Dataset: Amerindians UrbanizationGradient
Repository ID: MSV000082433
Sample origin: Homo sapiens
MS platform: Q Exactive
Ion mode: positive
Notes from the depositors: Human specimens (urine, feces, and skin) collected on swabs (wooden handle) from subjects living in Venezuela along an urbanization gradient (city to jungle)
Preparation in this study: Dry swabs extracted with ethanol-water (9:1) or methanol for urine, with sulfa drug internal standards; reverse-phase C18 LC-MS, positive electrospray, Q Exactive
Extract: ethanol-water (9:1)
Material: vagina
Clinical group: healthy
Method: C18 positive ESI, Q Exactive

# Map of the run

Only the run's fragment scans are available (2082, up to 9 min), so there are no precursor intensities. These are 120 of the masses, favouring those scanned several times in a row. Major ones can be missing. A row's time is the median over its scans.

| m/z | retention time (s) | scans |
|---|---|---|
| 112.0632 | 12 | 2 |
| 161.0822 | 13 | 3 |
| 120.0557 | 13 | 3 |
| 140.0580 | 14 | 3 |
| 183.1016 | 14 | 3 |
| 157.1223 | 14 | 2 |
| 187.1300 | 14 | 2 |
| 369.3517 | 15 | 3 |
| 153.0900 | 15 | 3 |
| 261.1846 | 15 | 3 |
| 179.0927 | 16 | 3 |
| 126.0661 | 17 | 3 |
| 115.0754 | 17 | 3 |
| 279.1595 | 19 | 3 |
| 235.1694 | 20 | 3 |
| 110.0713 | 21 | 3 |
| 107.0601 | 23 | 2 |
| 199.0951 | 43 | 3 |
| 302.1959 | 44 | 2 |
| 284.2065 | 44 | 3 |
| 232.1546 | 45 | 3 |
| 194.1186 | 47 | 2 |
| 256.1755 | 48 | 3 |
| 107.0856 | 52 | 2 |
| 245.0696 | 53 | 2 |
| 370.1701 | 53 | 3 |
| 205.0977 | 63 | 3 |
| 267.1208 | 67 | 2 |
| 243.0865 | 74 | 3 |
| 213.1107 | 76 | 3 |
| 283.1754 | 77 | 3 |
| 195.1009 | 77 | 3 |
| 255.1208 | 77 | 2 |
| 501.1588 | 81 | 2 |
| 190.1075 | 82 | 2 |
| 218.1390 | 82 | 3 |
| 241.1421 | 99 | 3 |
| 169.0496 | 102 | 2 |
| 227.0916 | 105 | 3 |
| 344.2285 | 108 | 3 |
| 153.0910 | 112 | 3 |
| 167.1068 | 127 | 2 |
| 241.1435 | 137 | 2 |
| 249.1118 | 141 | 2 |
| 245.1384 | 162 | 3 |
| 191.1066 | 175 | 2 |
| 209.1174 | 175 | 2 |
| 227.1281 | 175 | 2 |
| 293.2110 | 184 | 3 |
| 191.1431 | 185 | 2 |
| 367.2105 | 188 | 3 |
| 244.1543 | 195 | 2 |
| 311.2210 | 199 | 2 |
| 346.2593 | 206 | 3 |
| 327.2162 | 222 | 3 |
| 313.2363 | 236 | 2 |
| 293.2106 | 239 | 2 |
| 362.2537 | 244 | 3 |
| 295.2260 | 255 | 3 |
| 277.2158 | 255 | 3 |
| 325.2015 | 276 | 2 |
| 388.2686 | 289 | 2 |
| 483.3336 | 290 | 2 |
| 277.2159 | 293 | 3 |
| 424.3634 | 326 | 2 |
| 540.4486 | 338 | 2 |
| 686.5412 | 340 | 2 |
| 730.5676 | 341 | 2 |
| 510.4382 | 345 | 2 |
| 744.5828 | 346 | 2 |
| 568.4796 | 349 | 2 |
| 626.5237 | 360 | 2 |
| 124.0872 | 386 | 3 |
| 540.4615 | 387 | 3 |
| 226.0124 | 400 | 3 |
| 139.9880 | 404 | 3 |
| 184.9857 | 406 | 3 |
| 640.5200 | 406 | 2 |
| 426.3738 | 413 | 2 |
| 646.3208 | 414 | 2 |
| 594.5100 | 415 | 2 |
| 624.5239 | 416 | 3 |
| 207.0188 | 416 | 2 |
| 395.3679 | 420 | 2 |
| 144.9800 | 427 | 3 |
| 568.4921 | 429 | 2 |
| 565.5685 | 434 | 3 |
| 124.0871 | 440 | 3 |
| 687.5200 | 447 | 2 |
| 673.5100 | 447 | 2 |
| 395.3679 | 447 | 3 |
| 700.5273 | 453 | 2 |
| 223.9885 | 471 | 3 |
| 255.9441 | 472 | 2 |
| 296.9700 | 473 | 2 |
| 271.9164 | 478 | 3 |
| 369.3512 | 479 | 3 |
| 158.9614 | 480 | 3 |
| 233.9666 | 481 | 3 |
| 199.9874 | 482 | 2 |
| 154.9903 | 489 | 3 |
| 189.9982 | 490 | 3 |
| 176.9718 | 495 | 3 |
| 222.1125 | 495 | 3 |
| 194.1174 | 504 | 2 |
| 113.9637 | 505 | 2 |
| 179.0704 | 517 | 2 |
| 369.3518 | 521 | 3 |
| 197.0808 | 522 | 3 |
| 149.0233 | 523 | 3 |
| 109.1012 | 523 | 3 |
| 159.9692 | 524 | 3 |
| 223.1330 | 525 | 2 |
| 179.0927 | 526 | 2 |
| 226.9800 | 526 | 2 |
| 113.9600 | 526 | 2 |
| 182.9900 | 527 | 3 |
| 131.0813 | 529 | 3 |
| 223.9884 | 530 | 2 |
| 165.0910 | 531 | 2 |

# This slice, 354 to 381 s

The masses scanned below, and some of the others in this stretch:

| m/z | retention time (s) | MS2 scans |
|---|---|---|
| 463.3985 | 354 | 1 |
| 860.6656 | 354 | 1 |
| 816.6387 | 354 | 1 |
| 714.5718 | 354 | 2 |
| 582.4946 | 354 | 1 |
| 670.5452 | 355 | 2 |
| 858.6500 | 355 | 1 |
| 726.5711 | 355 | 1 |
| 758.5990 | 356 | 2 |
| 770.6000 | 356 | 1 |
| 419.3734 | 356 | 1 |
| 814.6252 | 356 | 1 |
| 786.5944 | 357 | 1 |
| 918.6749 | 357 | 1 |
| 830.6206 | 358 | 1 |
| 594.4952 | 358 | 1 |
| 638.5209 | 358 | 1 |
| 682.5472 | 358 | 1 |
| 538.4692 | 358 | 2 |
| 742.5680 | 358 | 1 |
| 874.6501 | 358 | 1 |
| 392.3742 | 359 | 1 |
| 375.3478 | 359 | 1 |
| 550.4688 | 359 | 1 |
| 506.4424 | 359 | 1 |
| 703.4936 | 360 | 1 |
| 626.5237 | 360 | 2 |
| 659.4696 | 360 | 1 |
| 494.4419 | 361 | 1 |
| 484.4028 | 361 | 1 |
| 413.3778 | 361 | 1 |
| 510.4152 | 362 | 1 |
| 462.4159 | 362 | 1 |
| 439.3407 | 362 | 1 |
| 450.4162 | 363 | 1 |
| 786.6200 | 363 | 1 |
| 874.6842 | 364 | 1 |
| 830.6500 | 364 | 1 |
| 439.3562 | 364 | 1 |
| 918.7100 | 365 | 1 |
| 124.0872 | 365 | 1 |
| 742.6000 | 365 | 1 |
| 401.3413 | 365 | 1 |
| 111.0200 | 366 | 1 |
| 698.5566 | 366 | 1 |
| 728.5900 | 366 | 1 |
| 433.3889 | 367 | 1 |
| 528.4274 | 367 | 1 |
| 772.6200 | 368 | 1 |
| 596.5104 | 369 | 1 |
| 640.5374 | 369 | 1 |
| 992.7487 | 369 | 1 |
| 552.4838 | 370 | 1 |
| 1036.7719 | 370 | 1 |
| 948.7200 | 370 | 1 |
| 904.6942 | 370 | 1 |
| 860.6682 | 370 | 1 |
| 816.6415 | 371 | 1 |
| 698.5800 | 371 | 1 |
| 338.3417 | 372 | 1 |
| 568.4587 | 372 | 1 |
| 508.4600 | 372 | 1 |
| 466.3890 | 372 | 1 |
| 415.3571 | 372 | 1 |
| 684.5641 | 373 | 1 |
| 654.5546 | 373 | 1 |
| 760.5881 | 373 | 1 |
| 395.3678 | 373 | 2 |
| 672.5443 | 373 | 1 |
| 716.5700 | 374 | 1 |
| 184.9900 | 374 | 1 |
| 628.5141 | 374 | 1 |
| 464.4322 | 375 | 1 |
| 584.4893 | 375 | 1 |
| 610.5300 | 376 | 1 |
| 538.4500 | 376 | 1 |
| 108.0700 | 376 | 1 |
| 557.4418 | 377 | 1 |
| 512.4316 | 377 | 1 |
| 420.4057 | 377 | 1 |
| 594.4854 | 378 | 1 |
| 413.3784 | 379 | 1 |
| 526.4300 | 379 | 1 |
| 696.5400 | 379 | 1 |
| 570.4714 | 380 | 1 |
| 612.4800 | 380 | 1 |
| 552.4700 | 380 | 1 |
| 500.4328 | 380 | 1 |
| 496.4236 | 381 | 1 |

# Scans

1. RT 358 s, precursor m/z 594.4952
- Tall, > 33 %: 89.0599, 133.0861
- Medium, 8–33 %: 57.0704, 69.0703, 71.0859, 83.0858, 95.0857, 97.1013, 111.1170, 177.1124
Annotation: [M+NH4]+ of C32H64O8; a weak lead is CCCCCCCCC=CCCCCCCCCOCCOCCOCCOCCOCCOCCOCCO or something close to it. Likely class: Organooxygen compounds.
Peaks: m/z 111.1170 C8H15+; m/z 97.1013 C7H13+; m/z 95.0857 C7H11+; m/z 83.0858 C6H11+; m/z 71.0859 C5H11+; m/z 69.0703 C5H9+; m/z 57.0704 C4H9+

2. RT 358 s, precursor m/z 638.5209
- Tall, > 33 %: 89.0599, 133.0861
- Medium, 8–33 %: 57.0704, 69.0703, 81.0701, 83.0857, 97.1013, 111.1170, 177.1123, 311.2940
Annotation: [M+NH4]+ of C34H68O9; a weak lead is CCCCCCCCC=CCCCCCCCCOCCOCCOCCOCCOCCOCCOCCOCCO or something close to it.
Peaks: m/z 311.2940 C20H39O2+; m/z 111.1170 C8H15+; m/z 97.1013 C7H13+; m/z 83.0857 C6H11+; m/z 81.0701 C6H9+; m/z 69.0703 C5H9+; m/z 57.0704 C4H9+

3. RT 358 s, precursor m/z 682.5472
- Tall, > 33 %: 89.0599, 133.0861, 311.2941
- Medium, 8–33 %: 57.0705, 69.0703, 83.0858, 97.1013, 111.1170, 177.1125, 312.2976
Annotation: [M+NH4]+ of C36H72O10; a weak lead is CCCCCCCCC=CCCCCCCCCOCCOCCOCCOCCOCCOCCOCCOCCOCCO or something close to it.
Peaks: m/z 311.2941 C20H39O2+; m/z 111.1170 C8H15+; m/z 97.1013 C7H13+; m/z 83.0858 C6H11+; m/z 69.0703 C5H9+; m/z 57.0705 C4H9+

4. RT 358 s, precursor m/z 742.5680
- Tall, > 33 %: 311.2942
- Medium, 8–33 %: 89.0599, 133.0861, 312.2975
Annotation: [M+NH4]+ of C38H76O12; a weak lead is CCCCCCCCCCCCCCCCCC(=O)OCCOCCOCCOCCOCCOCCOCCOCCOCCOCCO or something close to it.
Peaks: m/z 311.2942 C20H39O2+; m/z 133.0861 C6H13O3+; m/z 89.0599 C4H9O2+

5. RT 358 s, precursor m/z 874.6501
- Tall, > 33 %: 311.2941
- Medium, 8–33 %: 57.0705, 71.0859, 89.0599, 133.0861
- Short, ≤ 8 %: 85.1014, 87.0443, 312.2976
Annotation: Likely formula C44H88O15 ([M+NH4]+, ion C44H92NO15+).
Possible structures for C44H88O15 [M+NH4]+ (probability): CCCCCCCCCCCCCCCCCC(=O)OCCOCCOCCOCCOCCOCCOCCOCCOCCOCCOCCOCCOCCO (in silico) 0.22; none of these 0.78
Peaks: m/z 311.2941 C20H39O2+; m/z 133.0861 C6H13O3+; m/z 89.0599 C4H9O2+; m/z 87.0443 C4H7O2+; m/z 85.1014 C6H13+; m/z 71.0859 C5H11+; m/z 57.0705 C4H9+

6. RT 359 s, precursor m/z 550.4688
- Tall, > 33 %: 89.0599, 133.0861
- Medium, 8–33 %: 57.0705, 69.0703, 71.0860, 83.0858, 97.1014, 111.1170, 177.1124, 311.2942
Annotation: [M+NH4]+ of C30H60O7; a weak lead is CCCCCCCCC=CCCCCCCCCOCCOCCOCCOCCOCCOCCO or something close to it.
Peaks: m/z 111.1170 C8H15+; m/z 97.1014 C7H13+; m/z 83.0858 C6H11+; m/z 71.0860 C5H11+; m/z 69.0703 C5H9+; m/z 57.0705 C4H9+

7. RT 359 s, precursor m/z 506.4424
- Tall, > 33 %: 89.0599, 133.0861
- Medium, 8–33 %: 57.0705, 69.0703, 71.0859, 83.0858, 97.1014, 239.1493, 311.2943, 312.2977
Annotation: Tentative formulas, best first: C28H60NO6+, score 0.86. The first would be C28H56O6 as [M+NH4]+. If C28H60NO6+: assigned ions: 239.1493 C10H23O6+, 97.1014 C7H13+, 83.0858 C6H11+, 71.0859 C5H11+, 69.0703 C5H9+, 57.0705 C4H9+.

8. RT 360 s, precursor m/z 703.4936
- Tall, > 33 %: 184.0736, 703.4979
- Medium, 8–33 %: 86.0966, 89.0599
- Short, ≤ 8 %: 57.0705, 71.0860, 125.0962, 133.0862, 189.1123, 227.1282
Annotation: Fragments with one fitting formula: 133.0862 C6H13O3+, 125.0962 C8H13O+, 89.0599 C4H9O2+, 86.0966 C5H12N+.

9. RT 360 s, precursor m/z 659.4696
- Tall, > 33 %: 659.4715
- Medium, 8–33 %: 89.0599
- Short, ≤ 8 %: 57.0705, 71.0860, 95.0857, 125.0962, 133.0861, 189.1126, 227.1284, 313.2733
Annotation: Tentative formulas, best first: C36H67O10+, score 0.25. Fragments with one fitting formula: 133.0861 C6H13O3+, 125.0962 C8H13O+, 95.0857 C7H11+, 89.0599 C4H9O2+, 71.0860 C5H11+, 57.0705 C4H9+. Often a marker: 133.0861 (polyethylene glycol unit), 89.0599 (polyethylene glycol unit); isomers are possible.

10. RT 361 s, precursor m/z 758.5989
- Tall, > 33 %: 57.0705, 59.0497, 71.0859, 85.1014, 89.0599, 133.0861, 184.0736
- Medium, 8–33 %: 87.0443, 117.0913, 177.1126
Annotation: Fragments with one fitting formula: 133.0861 C6H13O3+, 117.0913 C6H13O2+, 89.0599 C4H9O2+, 87.0443 C4H7O2+, 85.1014 C6H13+, 71.0859 C5H11+, 59.0497 C3H7O+, 57.0705 C4H9+. Often a marker: 133.0861 (polyethylene glycol unit), 89.0599 (polyethylene glycol unit); isomers are possible.

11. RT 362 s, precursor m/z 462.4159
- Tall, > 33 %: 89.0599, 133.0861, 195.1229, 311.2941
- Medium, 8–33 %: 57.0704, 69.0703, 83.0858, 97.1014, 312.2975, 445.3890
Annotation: [M+NH4]+ of C26H52O5; a weak lead is 2-[2-[2-(2-octadec-9-enoxyethoxy)ethoxy]ethoxy]ethanol, CCCCCCCCC=CCCCCCCCCOCCOCCOCCOCCO or something close to it.
Peaks: m/z 445.3890 C26H53O5+ (NH3 lost); m/z 195.1229 C8H19O5+; m/z 97.1014 C7H13+; m/z 83.0858 C6H11+; m/z 69.0703 C5H9+; m/z 57.0704 C4H9+

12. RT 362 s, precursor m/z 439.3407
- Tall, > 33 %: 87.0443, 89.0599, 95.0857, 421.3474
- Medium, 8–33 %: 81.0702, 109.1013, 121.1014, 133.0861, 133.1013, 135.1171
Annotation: Fragments with one fitting formula: 135.1171 C10H15+, 133.1013 C10H13+, 133.0861 C6H13O3+, 109.1013 C8H13+, 95.0857 C7H11+, 89.0599 C4H9O2+, 87.0443 C4H7O2+, 81.0702 C6H9+. Often a marker: 133.0861 (polyethylene glycol unit), 89.0599 (polyethylene glycol unit); isomers are possible.

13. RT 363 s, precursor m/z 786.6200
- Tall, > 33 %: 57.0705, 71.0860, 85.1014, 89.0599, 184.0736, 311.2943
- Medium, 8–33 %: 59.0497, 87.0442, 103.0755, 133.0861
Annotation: Fragments with one fitting formula: 133.0861 C6H13O3+, 103.0755 C5H11O2+, 89.0599 C4H9O2+, 87.0442 C4H7O2+, 85.1014 C6H13+, 71.0860 C5H11+, 59.0497 C3H7O+, 57.0705 C4H9+. Often a marker: 133.0861 (polyethylene glycol unit), 89.0599 (polyethylene glycol unit); isomers are possible.

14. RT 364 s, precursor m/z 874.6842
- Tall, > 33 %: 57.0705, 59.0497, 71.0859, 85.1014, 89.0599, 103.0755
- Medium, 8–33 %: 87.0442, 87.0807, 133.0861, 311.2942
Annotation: Fragments with one fitting formula: 133.0861 C6H13O3+, 103.0755 C5H11O2+, 89.0599 C4H9O2+, 87.0807 C5H11O+, 87.0442 C4H7O2+, 85.1014 C6H13+, 71.0859 C5H11+, 59.0497 C3H7O+, 57.0705 C4H9+. Often a marker: 133.0861 (polyethylene glycol unit), 89.0599 (polyethylene glycol unit); isomers are possible.

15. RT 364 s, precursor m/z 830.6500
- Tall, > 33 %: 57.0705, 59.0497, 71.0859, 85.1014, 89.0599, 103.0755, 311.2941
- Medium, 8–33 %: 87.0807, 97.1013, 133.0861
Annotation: Fragments with one fitting formula: 133.0861 C6H13O3+, 103.0755 C5H11O2+, 97.1013 C7H13+, 89.0599 C4H9O2+, 87.0807 C5H11O+, 85.1014 C6H13+, 71.0859 C5H11+, 59.0497 C3H7O+, 57.0705 C4H9+. Often a marker: 133.0861 (polyethylene glycol unit), 89.0599 (polyethylene glycol unit); isomers are possible.

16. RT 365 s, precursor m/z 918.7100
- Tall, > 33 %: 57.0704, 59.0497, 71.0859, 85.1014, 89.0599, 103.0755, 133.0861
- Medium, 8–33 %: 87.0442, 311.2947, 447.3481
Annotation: Fragments with one fitting formula: 133.0861 C6H13O3+, 103.0755 C5H11O2+, 89.0599 C4H9O2+, 87.0442 C4H7O2+, 85.1014 C6H13+, 71.0859 C5H11+, 59.0497 C3H7O+, 57.0704 C4H9+. Often a marker: 133.0861 (polyethylene glycol unit), 89.0599 (polyethylene glycol unit); isomers are possible.

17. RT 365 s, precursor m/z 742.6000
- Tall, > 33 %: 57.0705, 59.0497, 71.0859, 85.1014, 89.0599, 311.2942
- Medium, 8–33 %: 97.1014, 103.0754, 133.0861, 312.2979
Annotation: [M+NH4]+ of C39H80O11; a weak lead is CCCCCCCCCCCCCOCC(C)OCC(C)OCC(C)OCC(C)OCC(C)OCC(C)OCCOCCOCCOCCO or something close to it.
Possible structures for C39H80O11 [M+NH4]+ (probability): CCCCCCCCCCCCCOCC(C)OCC(C)OCC(C)OCC(C)OCC(C)OCC(C)OCCOCCOCCOCCO 0.10; CCCCCCCCCCCCCCCOCC(C)OCC(C)OCC(C)OCC(C)OCCOCCOCCOCCOCCOCCO 0.04; CCCCCCCCCCCCCCOCC(C)OCC(C)OCC(C)OCC(C)OCC(C)OCCOCCOCCOCCOCCO 0.04; none of these 0.82
Peaks: m/z 311.2942 C20H39O2+; m/z 103.0754 C5H11O2+; m/z 97.1014 C7H13+; m/z 85.1014 C6H13+; m/z 71.0859 C5H11+; m/z 59.0497 C3H7O+; m/z 57.0705 C4H9+

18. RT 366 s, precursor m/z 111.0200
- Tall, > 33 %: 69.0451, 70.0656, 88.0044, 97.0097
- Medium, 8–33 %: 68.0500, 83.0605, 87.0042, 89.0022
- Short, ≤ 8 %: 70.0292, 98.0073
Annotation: Unassigned.

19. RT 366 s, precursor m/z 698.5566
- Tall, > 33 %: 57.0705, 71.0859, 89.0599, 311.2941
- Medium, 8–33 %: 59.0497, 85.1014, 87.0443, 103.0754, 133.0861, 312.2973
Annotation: Tentative formulas, best first: C40H76NO8+, score 0.86. The first would be C40H75NO8 as [M+H]+. If C40H76NO8+: assigned ions: 311.2941 C20H39O2+, 103.0754 C5H11O2+, 87.0443 C4H7O2+, 85.1014 C6H13+, 71.0859 C5H11+, 59.0497 C3H7O+, 57.0705 C4H9+.

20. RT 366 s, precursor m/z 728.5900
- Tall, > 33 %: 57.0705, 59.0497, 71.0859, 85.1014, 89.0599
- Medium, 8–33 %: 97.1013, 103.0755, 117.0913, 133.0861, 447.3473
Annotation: [M+NH4]+ of C38H78O11; a weak lead is CCCCCCCCCCCCCOCC(C)OCC(C)OCC(C)OCC(C)OCC(C)OCCOCCOCCOCCOCCO or something close to it. Likely class: Organooxygen compounds.
Possible structures for C38H78O11 [M+NH4]+ (probability): CCCCCCCCCCCCCOCC(C)OCC(C)OCC(C)OCC(C)OCC(C)OCCOCCOCCOCCOCCO 0.24; CCCCCCCCCCCCOCC(C)OCC(C)OCC(C)OCC(C)OCC(C)OCC(C)OCCOCCOCCOCCO 0.09; CCCCCCCCCCCCCCOCC(C)OCC(C)OCC(C)OCC(C)OCCOCCOCCOCCOCCOCCO 0.04; none of these 0.63
Peaks: m/z 117.0913 C6H13O2+; m/z 103.0755 C5H11O2+; m/z 97.1013 C7H13+; m/z 85.1014 C6H13+; m/z 71.0859 C5H11+; m/z 59.0497 C3H7O+; m/z 57.0705 C4H9+

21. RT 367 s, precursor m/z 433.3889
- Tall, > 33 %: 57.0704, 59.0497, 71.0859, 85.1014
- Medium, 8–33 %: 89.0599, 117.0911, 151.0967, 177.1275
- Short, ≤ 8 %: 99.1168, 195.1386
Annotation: Likely formula C25H52O5 ([M+H]+, ion C25H53O5+). Likely class: Organooxygen compounds.
Possible structures for C25H52O5 [M+H]+ (probability): CCCCCCCCCCCCCOCC(C)OCC(C)OCC(C)OCC(C)O (in silico) 0.16; none of these 0.84
Peaks: m/z 195.1386 C12H19O2+; m/z 177.1275 C12H17O+; m/z 151.0967 C6H15O4+; m/z 117.0911 C6H13O2+; m/z 99.1168 C7H15+; m/z 85.1014 C6H13+; m/z 71.0859 C5H11+; m/z 59.0497 C3H7O+; m/z 57.0704 C4H9+

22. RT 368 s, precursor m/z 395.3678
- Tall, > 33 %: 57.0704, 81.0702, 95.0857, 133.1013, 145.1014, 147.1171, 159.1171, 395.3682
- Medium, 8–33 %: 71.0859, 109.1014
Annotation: Likely formula C29H50O2 ([M+H-2H2O]+, ion C29H47+). Likely class: Steroids and steroid derivatives.
Peaks: m/z 395.3682 precursor; m/z 159.1171 C12H15+; m/z 147.1171 C11H15+; m/z 145.1014 C11H13+; m/z 133.1013 C10H13+; m/z 109.1014 C8H13+; m/z 95.0857 C7H11+; m/z 81.0702 C6H9+; m/z 71.0859 C5H11+; m/z 57.0704 C4H9+

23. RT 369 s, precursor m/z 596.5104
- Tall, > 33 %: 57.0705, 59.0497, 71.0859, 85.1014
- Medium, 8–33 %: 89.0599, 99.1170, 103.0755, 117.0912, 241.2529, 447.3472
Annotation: [M+NH4]+ of C32H66O8; a weak lead is CCCCCCCCCCCCCOCC(C)OCC(C)OCC(C)OCC(C)OCC(C)OCCOCCO or something close to it.
Possible structures for C32H66O8 [M+NH4]+ (probability): CCCCCCCCCCCCCOCC(C)OCC(C)OCC(C)OCC(C)OCC(C)OCCOCCO 0.25; CCCCCCCCCCCCCCOCC(C)OCC(C)OCC(C)OCC(C)OCCOCCOCCO 0.03; none of these 0.72
Peaks: m/z 241.2529 C16H33O+; m/z 117.0912 C6H13O2+; m/z 103.0755 C5H11O2+; m/z 99.1170 C7H15+; m/z 85.1014 C6H13+; m/z 71.0859 C5H11+; m/z 59.0497 C3H7O+; m/z 57.0705 C4H9+

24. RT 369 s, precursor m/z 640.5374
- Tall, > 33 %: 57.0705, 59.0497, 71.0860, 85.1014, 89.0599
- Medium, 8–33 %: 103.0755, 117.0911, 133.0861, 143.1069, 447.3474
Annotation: [M+NH4]+ of C34H70O9; a weak lead is CCCCCCCCCCCCOCC(C)OCC(C)OCC(C)OCC(C)OCC(C)OCC(C)OCCOCCO or something close to it.
Possible structures for C34H70O9 [M+NH4]+ (probability): CCCCCCCCCCCCOCC(C)OCC(C)OCC(C)OCC(C)OCC(C)OCC(C)OCCOCCO 0.14; CCCCCCCCCCOCC(C)OCC(C)OCC(C)OCC(C)OCC(C)OCC(C)OCC(C)OCC(C)O (in silico) 0.05; CCCCCCCCCCCCCOCC(C)OCC(C)OCC(C)OCC(C)OCC(C)OCCOCCOCCO 0.04; none of these 0.77
Peaks: m/z 143.1069 C8H15O2+; m/z 117.0911 C6H13O2+; m/z 103.0755 C5H11O2+; m/z 85.1014 C6H13+; m/z 71.0860 C5H11+; m/z 59.0497 C3H7O+; m/z 57.0705 C4H9+

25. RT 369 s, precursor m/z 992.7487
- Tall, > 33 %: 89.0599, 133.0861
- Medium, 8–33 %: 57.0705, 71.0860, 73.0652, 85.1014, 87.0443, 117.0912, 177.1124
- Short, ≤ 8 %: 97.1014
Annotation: [M+NH4]+ of C50H102O17; a weak lead is CCCCCCCCCCCCCCCCCCOCCOCCOCCOCCOCCOCCOCCOCCOCCOCCOCCOCCOCCOCCOCCOCCO or something close to it.
Peaks: m/z 177.1124 C8H17O4+; m/z 133.0861 C6H13O3+; m/z 117.0912 C6H13O2+; m/z 97.1014 C7H13+; m/z 89.0599 C4H9O2+; m/z 87.0443 C4H7O2+; m/z 85.1014 C6H13+; m/z 73.0652 C4H9O+; m/z 71.0860 C5H11+; m/z 57.0705 C4H9+

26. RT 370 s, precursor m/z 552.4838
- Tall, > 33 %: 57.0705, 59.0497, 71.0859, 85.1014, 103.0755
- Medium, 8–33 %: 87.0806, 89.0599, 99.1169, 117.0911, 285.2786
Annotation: Likely formula C30H62O7 ([M+NH4]+, ion C30H66NO7+). Likely class: Organooxygen compounds.
Possible structures for C30H62O7 [M+NH4]+ (probability): CCCCCCCCCCCCOCC(C)OCC(C)OCC(C)OCC(C)OCC(C)OCC(C)O 0.38; CCCCCCCCCCCCCCCOCC(C)OCC(C)OCC(C)OCCOCCOCCO 0.05; none of these 0.57
Peaks: m/z 285.2786 C18H37O2+; m/z 117.0911 C6H13O2+; m/z 103.0755 C5H11O2+; m/z 99.1169 C7H15+; m/z 87.0806 C5H11O+; m/z 85.1014 C6H13+; m/z 71.0859 C5H11+; m/z 59.0497 C3H7O+; m/z 57.0705 C4H9+

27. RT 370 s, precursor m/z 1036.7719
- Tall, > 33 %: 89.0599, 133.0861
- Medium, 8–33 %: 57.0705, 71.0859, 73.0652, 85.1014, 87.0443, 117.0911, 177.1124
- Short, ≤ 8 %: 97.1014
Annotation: Likely formula C52H106O18 ([M+NH4]+, ion C52H110NO18+).
Possible structures for C52H106O18 [M+NH4]+ (probability): CCCCCCCCCCCCCCCCCCOCCOCCOCCOCCOCCOCCOCCOCCOCCOCCOCCOCCOCCOCCOCCOCCOCCO 0.48; none of these 0.52
Peaks: m/z 177.1124 C8H17O4+; m/z 133.0861 C6H13O3+; m/z 117.0911 C6H13O2+; m/z 97.1014 C7H13+; m/z 89.0599 C4H9O2+; m/z 87.0443 C4H7O2+; m/z 85.1014 C6H13+; m/z 73.0652 C4H9O+; m/z 71.0859 C5H11+; m/z 57.0705 C4H9+

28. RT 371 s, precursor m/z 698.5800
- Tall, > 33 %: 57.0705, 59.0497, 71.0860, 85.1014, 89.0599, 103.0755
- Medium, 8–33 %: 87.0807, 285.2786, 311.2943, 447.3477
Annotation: Tentative composition C37H80NO10+.
Possible structures for C37H76O10 [M+NH4]+ (probability): CCCCCCCCCCCCCOCC(C)OCC(C)OCC(C)OCC(C)OCC(C)OCC(C)OCCOCCOCCO 0.20; CCCCCCCCCCCCCCCOCC(C)OCC(C)OCC(C)OCC(C)OCCOCCOCCOCCOCCO 0.05; CCCCCCCCCCCCCCOCC(C)OCC(C)OCC(C)OCC(C)OCC(C)OCCOCCOCCOCCO 0.04; none of these 0.71
Peaks: m/z 311.2943 C20H39O2+; m/z 285.2786 C18H37O2+; m/z 103.0755 C5H11O2+; m/z 87.0807 C5H11O+; m/z 85.1014 C6H13+; m/z 71.0860 C5H11+; m/z 59.0497 C3H7O+; m/z 57.0705 C4H9+

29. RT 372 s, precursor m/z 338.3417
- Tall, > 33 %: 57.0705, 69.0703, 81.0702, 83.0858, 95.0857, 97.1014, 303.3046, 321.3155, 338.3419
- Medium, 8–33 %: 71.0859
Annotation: Likely formula C22H43NO ([M+H]+, ion C22H44NO+).
Peaks: m/z 338.3419 precursor; m/z 321.3155 C22H41O+ (NH3 lost); m/z 303.3046 C22H39+ (H2O + NH3 lost); m/z 97.1014 C7H13+; m/z 95.0857 C7H11+; m/z 83.0858 C6H11+; m/z 81.0702 C6H9+; m/z 71.0859 C5H11+; m/z 69.0703 C5H9+; m/z 57.0705 C4H9+

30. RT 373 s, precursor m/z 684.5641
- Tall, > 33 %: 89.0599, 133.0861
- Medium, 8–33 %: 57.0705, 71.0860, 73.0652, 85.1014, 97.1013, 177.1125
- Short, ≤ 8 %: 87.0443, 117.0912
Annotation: [M+NH4]+ of C36H74O10; a weak lead is CCCCCCCCCCCCCCCCCCOCCOCCOCCOCCOCCOCCOCCOCCOCCO or something close to it.
Peaks: m/z 117.0912 C6H13O2+; m/z 97.1013 C7H13+; m/z 87.0443 C4H7O2+; m/z 85.1014 C6H13+; m/z 73.0652 C4H9O+; m/z 71.0860 C5H11+; m/z 57.0705 C4H9+

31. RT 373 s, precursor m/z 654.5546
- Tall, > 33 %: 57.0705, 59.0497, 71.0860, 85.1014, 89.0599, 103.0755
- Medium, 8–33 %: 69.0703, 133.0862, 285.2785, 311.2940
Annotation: Likely formula C35H72O9 ([M+NH4]+, ion C35H76NO9+). A better scan would help confirm this.
Possible structures for C35H72O9 [M+NH4]+ (probability): CCCCCCCCCCCCCCCCCCOCCOCCOCCOCCOCCOCCOCCOCCOC 0.27; none of these 0.73
Peaks: m/z 311.2940 C20H39O2+; m/z 285.2785 C18H37O2+; m/z 103.0755 C5H11O2+; m/z 85.1014 C6H13+; m/z 71.0860 C5H11+; m/z 69.0703 C5H9+; m/z 59.0497 C3H7O+; m/z 57.0705 C4H9+

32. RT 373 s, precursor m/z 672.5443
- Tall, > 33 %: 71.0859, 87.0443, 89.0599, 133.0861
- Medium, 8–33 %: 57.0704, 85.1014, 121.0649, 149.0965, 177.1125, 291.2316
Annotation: [M+NH4]+ of C38H70O8; a weak lead is CCCCCCCCCCCCCCCCCCc1ccc(OCCOCCOCCOCCOCCOCCOCCO)cc1 or something close to it.
Possible structures for C38H70O8 [M+NH4]+ (probability): CCCCCCCCCCCCCCCCCCc1ccc(OCCOCCOCCOCCOCCOCCOCCO)cc1 0.26; CCCCCCCCCOCCOCCOCCOCCOCCOCCOCCOc1ccc(CCCCCCCCC)cc1 (in silico) 0.05; none of these 0.69
Peaks: m/z 291.2316 C19H31O2+; m/z 149.0965 C10H13O+; m/z 121.0649 C8H9O+; m/z 87.0443 C4H7O2+; m/z 85.1014 C6H13+; m/z 71.0859 C5H11+; m/z 57.0704 C4H9+

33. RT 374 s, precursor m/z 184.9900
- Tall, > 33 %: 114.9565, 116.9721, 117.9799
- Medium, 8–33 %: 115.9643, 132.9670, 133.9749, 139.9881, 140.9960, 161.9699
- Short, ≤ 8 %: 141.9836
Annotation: Reads as inorganic or metal-containing ion.

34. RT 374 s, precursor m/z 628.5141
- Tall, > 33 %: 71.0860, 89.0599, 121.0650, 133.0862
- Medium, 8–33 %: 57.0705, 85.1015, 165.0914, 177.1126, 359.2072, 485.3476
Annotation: [M+NH4]+ of C36H66O7; a weak lead is CCCCCCCCCCCCCCCCCCc1ccc(OCCOCCOCCOCCOCCOCCO)cc1 or something close to it. A better scan would help confirm this.
Possible structures for C36H66O7 [M+NH4]+ (probability): CCCCCCCCCCCCCCCCCCc1ccc(OCCOCCOCCOCCOCCOCCO)cc1 0.23; none of these 0.77
Peaks: m/z 485.3476 C27H49O7+ (C9H21N lost); m/z 359.2072 C18H31O7+; m/z 165.0914 C10H13O2+; m/z 121.0650 C8H9O+; m/z 85.1015 C6H13+; m/z 71.0860 C5H11+; m/z 57.0705 C4H9+

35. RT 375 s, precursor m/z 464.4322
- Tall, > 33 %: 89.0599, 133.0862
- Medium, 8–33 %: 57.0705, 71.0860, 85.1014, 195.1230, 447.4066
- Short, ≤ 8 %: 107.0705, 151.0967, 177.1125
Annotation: [M+NH4]+ of C26H54O5; a weak lead is 2-[2-[2-(2-octadecoxyethoxy)ethoxy]ethoxy]ethanol, CCCCCCCCCCCCCCCCCCOCCOCCOCCOCCO or something close to it.
Peaks: m/z 447.4066 C26H55O5+ (NH3 lost); m/z 195.1230 C8H19O5+; m/z 151.0967 C6H15O4+; m/z 107.0705 C4H11O3+; m/z 85.1014 C6H13+; m/z 71.0860 C5H11+; m/z 57.0705 C4H9+

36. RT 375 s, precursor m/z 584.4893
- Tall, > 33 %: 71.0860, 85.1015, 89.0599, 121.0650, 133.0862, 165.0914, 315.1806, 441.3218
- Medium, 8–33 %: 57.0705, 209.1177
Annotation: Fragments with one fitting formula: 133.0862 C6H13O3+, 121.0650 C8H9O+, 89.0599 C4H9O2+, 85.1015 C6H13+, 71.0860 C5H11+, 57.0705 C4H9+. Often a marker: 133.0862 (polyethylene glycol unit), 89.0599 (polyethylene glycol unit); isomers are possible.

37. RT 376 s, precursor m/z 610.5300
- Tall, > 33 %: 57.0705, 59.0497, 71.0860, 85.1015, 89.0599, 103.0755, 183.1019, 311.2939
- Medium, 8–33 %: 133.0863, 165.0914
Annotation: Fragments with one fitting formula: 133.0863 C6H13O3+, 103.0755 C5H11O2+, 89.0599 C4H9O2+, 85.1015 C6H13+, 71.0860 C5H11+, 59.0497 C3H7O+, 57.0705 C4H9+. Often a marker: 133.0863 (polyethylene glycol unit), 89.0599 (polyethylene glycol unit); isomers are possible.

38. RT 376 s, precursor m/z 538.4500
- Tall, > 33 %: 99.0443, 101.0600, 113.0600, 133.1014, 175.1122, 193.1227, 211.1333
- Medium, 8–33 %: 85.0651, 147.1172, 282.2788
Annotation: Tentative composition C32H60NO5+. A better scan would help confirm this.
Peaks: m/z 282.2788 C18H36NO+; m/z 211.1333 C12H19O3+; m/z 193.1227 C12H17O2+; m/z 175.1122 C12H15O+; m/z 147.1172 C11H15+; m/z 133.1014 C10H13+; m/z 113.0600 C6H9O2+; m/z 101.0600 C5H9O2+; m/z 99.0443 C5H7O2+; m/z 85.0651 C5H9O+

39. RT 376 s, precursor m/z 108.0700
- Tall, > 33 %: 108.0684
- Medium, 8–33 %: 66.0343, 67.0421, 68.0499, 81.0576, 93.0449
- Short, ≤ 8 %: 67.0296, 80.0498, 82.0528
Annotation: Fragments with one fitting formula: 93.0449 C5H5N2+, 80.0498 C5H6N+, 68.0499 C4H6N+, 67.0296 C3H3N2+, 66.0343 C4H4N+.

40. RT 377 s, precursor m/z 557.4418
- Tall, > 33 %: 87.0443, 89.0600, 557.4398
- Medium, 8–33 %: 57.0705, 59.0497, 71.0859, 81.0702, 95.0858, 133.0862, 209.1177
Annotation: [M+Na]+ of C30H62O7; a weak lead is CCCCCCCCCCCCCCCCCCOCCOCCOCCOCCOCCOCCO or something close to it. This ion alone may not settle the call.
Peaks: m/z 557.4398 precursor; m/z 209.1177 C12H17O3+; m/z 95.0858 C7H11+; m/z 87.0443 C4H7O2+; m/z 81.0702 C6H9+; m/z 71.0859 C5H11+; m/z 59.0497 C3H7O+; m/z 57.0705 C4H9+

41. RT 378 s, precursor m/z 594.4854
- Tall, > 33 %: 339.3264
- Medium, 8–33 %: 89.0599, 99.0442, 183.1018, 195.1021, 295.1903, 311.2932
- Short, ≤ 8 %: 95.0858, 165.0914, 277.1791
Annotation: Tentative formulas, best first: C32H69NO6P+, score 0.23; C39H64NO3+, score 0.12; C34H64N3O5+, score 0.09. Fragments with one fitting formula: 99.0442 C5H7O2+, 95.0858 C7H11+, 89.0599 C4H9O2+.

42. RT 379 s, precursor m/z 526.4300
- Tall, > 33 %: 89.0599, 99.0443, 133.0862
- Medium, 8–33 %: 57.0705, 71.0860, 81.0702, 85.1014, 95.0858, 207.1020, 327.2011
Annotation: Likely formula C27H56O8 ([M+NH4]+, ion C27H60NO8+). A better scan would help confirm this.
Possible structures for C27H56O8 [M+NH4]+ (probability): CCCCCCCCCCCCCOCCOCCOCCOCCOCCOCCOCCO 0.15; CCCCCCCCCCCC(C)OCCOCCOCCOCCOCCOCCOCCO (in silico) 0.08; none of these 0.77
Peaks: m/z 327.2011 C14H31O8+ (C13H29N lost); m/z 207.1020 C12H15O3+; m/z 99.0443 C5H7O2+; m/z 95.0858 C7H11+; m/z 85.1014 C6H13+; m/z 81.0702 C6H9+; m/z 71.0860 C5H11+; m/z 57.0705 C4H9+

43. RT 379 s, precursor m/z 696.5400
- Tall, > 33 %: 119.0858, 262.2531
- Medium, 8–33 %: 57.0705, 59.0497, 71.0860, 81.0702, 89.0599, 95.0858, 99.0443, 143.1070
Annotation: Tentative composition C40H74NO8+. A better scan would help confirm this.
Peaks: m/z 262.2531 C18H32N+; m/z 143.1070 C8H15O2+; m/z 119.0858 C9H11+; m/z 99.0443 C5H7O2+; m/z 95.0858 C7H11+; m/z 81.0702 C6H9+; m/z 71.0860 C5H11+; m/z 59.0497 C3H7O+; m/z 57.0705 C4H9+

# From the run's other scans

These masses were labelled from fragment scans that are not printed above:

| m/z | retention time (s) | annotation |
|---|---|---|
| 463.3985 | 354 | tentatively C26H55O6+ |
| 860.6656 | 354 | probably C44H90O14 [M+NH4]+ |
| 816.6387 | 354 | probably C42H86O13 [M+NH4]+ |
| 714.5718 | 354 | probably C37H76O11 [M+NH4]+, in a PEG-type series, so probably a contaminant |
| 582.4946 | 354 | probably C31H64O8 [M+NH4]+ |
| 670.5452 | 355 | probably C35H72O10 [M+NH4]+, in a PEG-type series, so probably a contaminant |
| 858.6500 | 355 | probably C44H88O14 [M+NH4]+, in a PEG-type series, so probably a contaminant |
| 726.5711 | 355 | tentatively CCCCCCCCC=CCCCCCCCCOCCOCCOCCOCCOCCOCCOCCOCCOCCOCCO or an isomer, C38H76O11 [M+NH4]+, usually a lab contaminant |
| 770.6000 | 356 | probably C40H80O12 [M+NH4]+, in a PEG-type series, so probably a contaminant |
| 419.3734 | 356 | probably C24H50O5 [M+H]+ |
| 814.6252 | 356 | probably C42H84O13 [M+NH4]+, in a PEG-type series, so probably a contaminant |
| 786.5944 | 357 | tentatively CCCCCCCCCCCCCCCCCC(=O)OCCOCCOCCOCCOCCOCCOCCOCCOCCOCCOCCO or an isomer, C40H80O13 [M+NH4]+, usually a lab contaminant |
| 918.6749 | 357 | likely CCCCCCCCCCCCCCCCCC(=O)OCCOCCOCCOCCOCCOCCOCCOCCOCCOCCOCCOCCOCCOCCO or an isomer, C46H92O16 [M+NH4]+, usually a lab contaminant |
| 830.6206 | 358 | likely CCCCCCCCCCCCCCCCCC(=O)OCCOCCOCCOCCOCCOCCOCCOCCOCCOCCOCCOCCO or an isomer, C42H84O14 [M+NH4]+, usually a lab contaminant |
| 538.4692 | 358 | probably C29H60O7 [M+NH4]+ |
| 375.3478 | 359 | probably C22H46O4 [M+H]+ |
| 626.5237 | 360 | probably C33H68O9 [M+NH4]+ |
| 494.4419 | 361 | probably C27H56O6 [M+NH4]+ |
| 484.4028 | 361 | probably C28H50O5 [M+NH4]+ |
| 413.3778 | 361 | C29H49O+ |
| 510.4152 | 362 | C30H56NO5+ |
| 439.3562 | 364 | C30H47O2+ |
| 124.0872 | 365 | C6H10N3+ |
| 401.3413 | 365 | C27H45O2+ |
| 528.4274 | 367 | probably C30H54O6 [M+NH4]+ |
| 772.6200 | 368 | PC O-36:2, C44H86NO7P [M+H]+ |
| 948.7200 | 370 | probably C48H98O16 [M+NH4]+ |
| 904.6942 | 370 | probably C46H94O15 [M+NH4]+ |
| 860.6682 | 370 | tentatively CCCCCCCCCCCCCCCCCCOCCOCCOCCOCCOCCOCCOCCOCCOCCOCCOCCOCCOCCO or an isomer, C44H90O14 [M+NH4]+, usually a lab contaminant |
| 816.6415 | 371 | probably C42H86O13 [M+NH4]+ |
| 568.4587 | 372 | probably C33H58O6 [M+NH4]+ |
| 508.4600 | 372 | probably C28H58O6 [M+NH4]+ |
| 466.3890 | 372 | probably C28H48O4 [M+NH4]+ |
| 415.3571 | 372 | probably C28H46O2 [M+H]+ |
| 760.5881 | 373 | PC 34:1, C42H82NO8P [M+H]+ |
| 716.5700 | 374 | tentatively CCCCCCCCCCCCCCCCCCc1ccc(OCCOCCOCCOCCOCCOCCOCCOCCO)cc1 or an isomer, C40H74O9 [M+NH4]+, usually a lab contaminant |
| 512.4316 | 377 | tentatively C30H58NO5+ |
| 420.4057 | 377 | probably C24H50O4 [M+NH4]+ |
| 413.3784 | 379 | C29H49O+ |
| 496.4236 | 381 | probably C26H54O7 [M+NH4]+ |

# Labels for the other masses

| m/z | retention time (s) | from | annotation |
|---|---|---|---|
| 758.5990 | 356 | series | likely a PEG-type polymer or detergent, in a series 44.026 Da apart in neutral mass |
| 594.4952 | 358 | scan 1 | tentatively CCCCCCCCC=CCCCCCCCCOCCOCCOCCOCCOCCOCCOCCO or an isomer, C32H64O8 [M+NH4]+, usually a lab contaminant |
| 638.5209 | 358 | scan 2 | tentatively CCCCCCCCC=CCCCCCCCCOCCOCCOCCOCCOCCOCCOCCOCCO or an isomer, C34H68O9 [M+NH4]+, usually a lab contaminant |
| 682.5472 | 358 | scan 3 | tentatively CCCCCCCCC=CCCCCCCCCOCCOCCOCCOCCOCCOCCOCCOCCOCCO or an isomer, C36H72O10 [M+NH4]+, usually a lab contaminant |
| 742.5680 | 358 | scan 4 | tentatively CCCCCCCCCCCCCCCCCC(=O)OCCOCCOCCOCCOCCOCCOCCOCCOCCOCCO or an isomer, C38H76O12 [M+NH4]+, usually a lab contaminant |
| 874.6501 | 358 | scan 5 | probably C44H88O15 [M+NH4]+ |
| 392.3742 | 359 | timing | probably [M+NH4]+ of the molecule that gives 375.3478 (C22H46O4) |
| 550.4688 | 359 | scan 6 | tentatively CCCCCCCCC=CCCCCCCCCOCCOCCOCCOCCOCCOCCO or an isomer, C30H60O7 [M+NH4]+, usually a lab contaminant |
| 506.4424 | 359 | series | likely a PEG-type polymer or detergent, in a series 44.026 Da apart in neutral mass |
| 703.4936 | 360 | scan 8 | unassigned |
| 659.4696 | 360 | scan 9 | unassigned |
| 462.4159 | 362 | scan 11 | tentatively 2-[2-[2-(2-octadec-9-enoxyethoxy)ethoxy]ethoxy]ethanol or an isomer, C26H52O5 [M+NH4]+, usually a lab contaminant |
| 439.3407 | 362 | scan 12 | unassigned |
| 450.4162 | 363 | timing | probably [M+NH4]+ of the molecule that gives 433.3889 (C25H52O5) |
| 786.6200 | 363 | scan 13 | unassigned |
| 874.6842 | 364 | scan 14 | unassigned |
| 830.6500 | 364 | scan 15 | unassigned |
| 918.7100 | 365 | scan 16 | unassigned |
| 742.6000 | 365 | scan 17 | tentatively CCCCCCCCCCCCCOCC(C)OCC(C)OCC(C)OCC(C)OCC(C)OCC(C)OCCOCCOCCOCCO or an isomer, C39H80O11 [M+NH4]+, usually a lab contaminant |
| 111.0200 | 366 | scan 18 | unassigned |
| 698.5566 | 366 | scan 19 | unassigned |
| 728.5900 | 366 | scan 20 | tentatively CCCCCCCCCCCCCOCC(C)OCC(C)OCC(C)OCC(C)OCC(C)OCCOCCOCCOCCOCCO or an isomer, C38H78O11 [M+NH4]+, usually a lab contaminant |
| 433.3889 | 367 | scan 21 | probably C25H52O5 [M+H]+ |
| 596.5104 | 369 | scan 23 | tentatively CCCCCCCCCCCCCOCC(C)OCC(C)OCC(C)OCC(C)OCC(C)OCCOCCO or an isomer, C32H66O8 [M+NH4]+, usually a lab contaminant |
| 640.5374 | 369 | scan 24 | tentatively CCCCCCCCCCCCOCC(C)OCC(C)OCC(C)OCC(C)OCC(C)OCC(C)OCCOCCO or an isomer, C34H70O9 [M+NH4]+, usually a lab contaminant |
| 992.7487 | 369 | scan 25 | tentatively CCCCCCCCCCCCCCCCCCOCCOCCOCCOCCOCCOCCOCCOCCOCCOCCOCCOCCOCCOCCOCCOCCO or an isomer, C50H102O17 [M+NH4]+, usually a lab contaminant |
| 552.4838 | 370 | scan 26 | probably C30H62O7 [M+NH4]+ |
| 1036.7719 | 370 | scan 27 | probably C52H106O18 [M+NH4]+ |
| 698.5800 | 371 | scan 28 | tentatively C37H80NO10+ |
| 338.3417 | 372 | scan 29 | probably C22H43NO [M+H]+ |
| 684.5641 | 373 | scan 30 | tentatively CCCCCCCCCCCCCCCCCCOCCOCCOCCOCCOCCOCCOCCOCCOCCO or an isomer, C36H74O10 [M+NH4]+, usually a lab contaminant |
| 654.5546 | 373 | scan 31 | probably C35H72O9 [M+NH4]+ |
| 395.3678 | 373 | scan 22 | probably C29H50O2 [M+H-2H2O]+ |
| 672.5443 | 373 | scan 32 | tentatively CCCCCCCCCCCCCCCCCCc1ccc(OCCOCCOCCOCCOCCOCCOCCO)cc1 or an isomer, C38H70O8 [M+NH4]+, usually a lab contaminant |
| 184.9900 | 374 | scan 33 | probably an inorganic or metal-containing ion |
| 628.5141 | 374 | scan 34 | tentatively CCCCCCCCCCCCCCCCCCc1ccc(OCCOCCOCCOCCOCCOCCO)cc1 or an isomer, C36H66O7 [M+NH4]+, usually a lab contaminant |
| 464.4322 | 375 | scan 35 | tentatively 2-[2-[2-(2-octadecoxyethoxy)ethoxy]ethoxy]ethanol or an isomer, C26H54O5 [M+NH4]+, usually a lab contaminant |
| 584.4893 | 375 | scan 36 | unassigned |
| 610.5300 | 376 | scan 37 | unassigned |
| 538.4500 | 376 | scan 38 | tentatively C32H60NO5+ |
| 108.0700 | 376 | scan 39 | unassigned |
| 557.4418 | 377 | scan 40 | tentatively CCCCCCCCCCCCCCCCCCOCCOCCOCCOCCOCCOCCO or an isomer, C30H62O7 [M+Na]+, usually a lab contaminant |
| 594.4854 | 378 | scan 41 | unassigned |
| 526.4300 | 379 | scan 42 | probably C27H56O8 [M+NH4]+ |
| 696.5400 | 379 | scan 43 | tentatively C40H74NO8+ |
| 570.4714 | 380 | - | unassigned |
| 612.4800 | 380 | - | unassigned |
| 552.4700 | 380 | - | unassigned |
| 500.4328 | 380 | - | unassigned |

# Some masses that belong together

- At 359 s, 2 masses probably come from one molecule, C22H46O4: 375.3478 [M+H]+ and 392.3742 [M+NH4]+.
- At 367 s, 2 masses probably come from one molecule, C25H52O5: 433.3889 [M+H]+ and 450.4162 [M+NH4]+.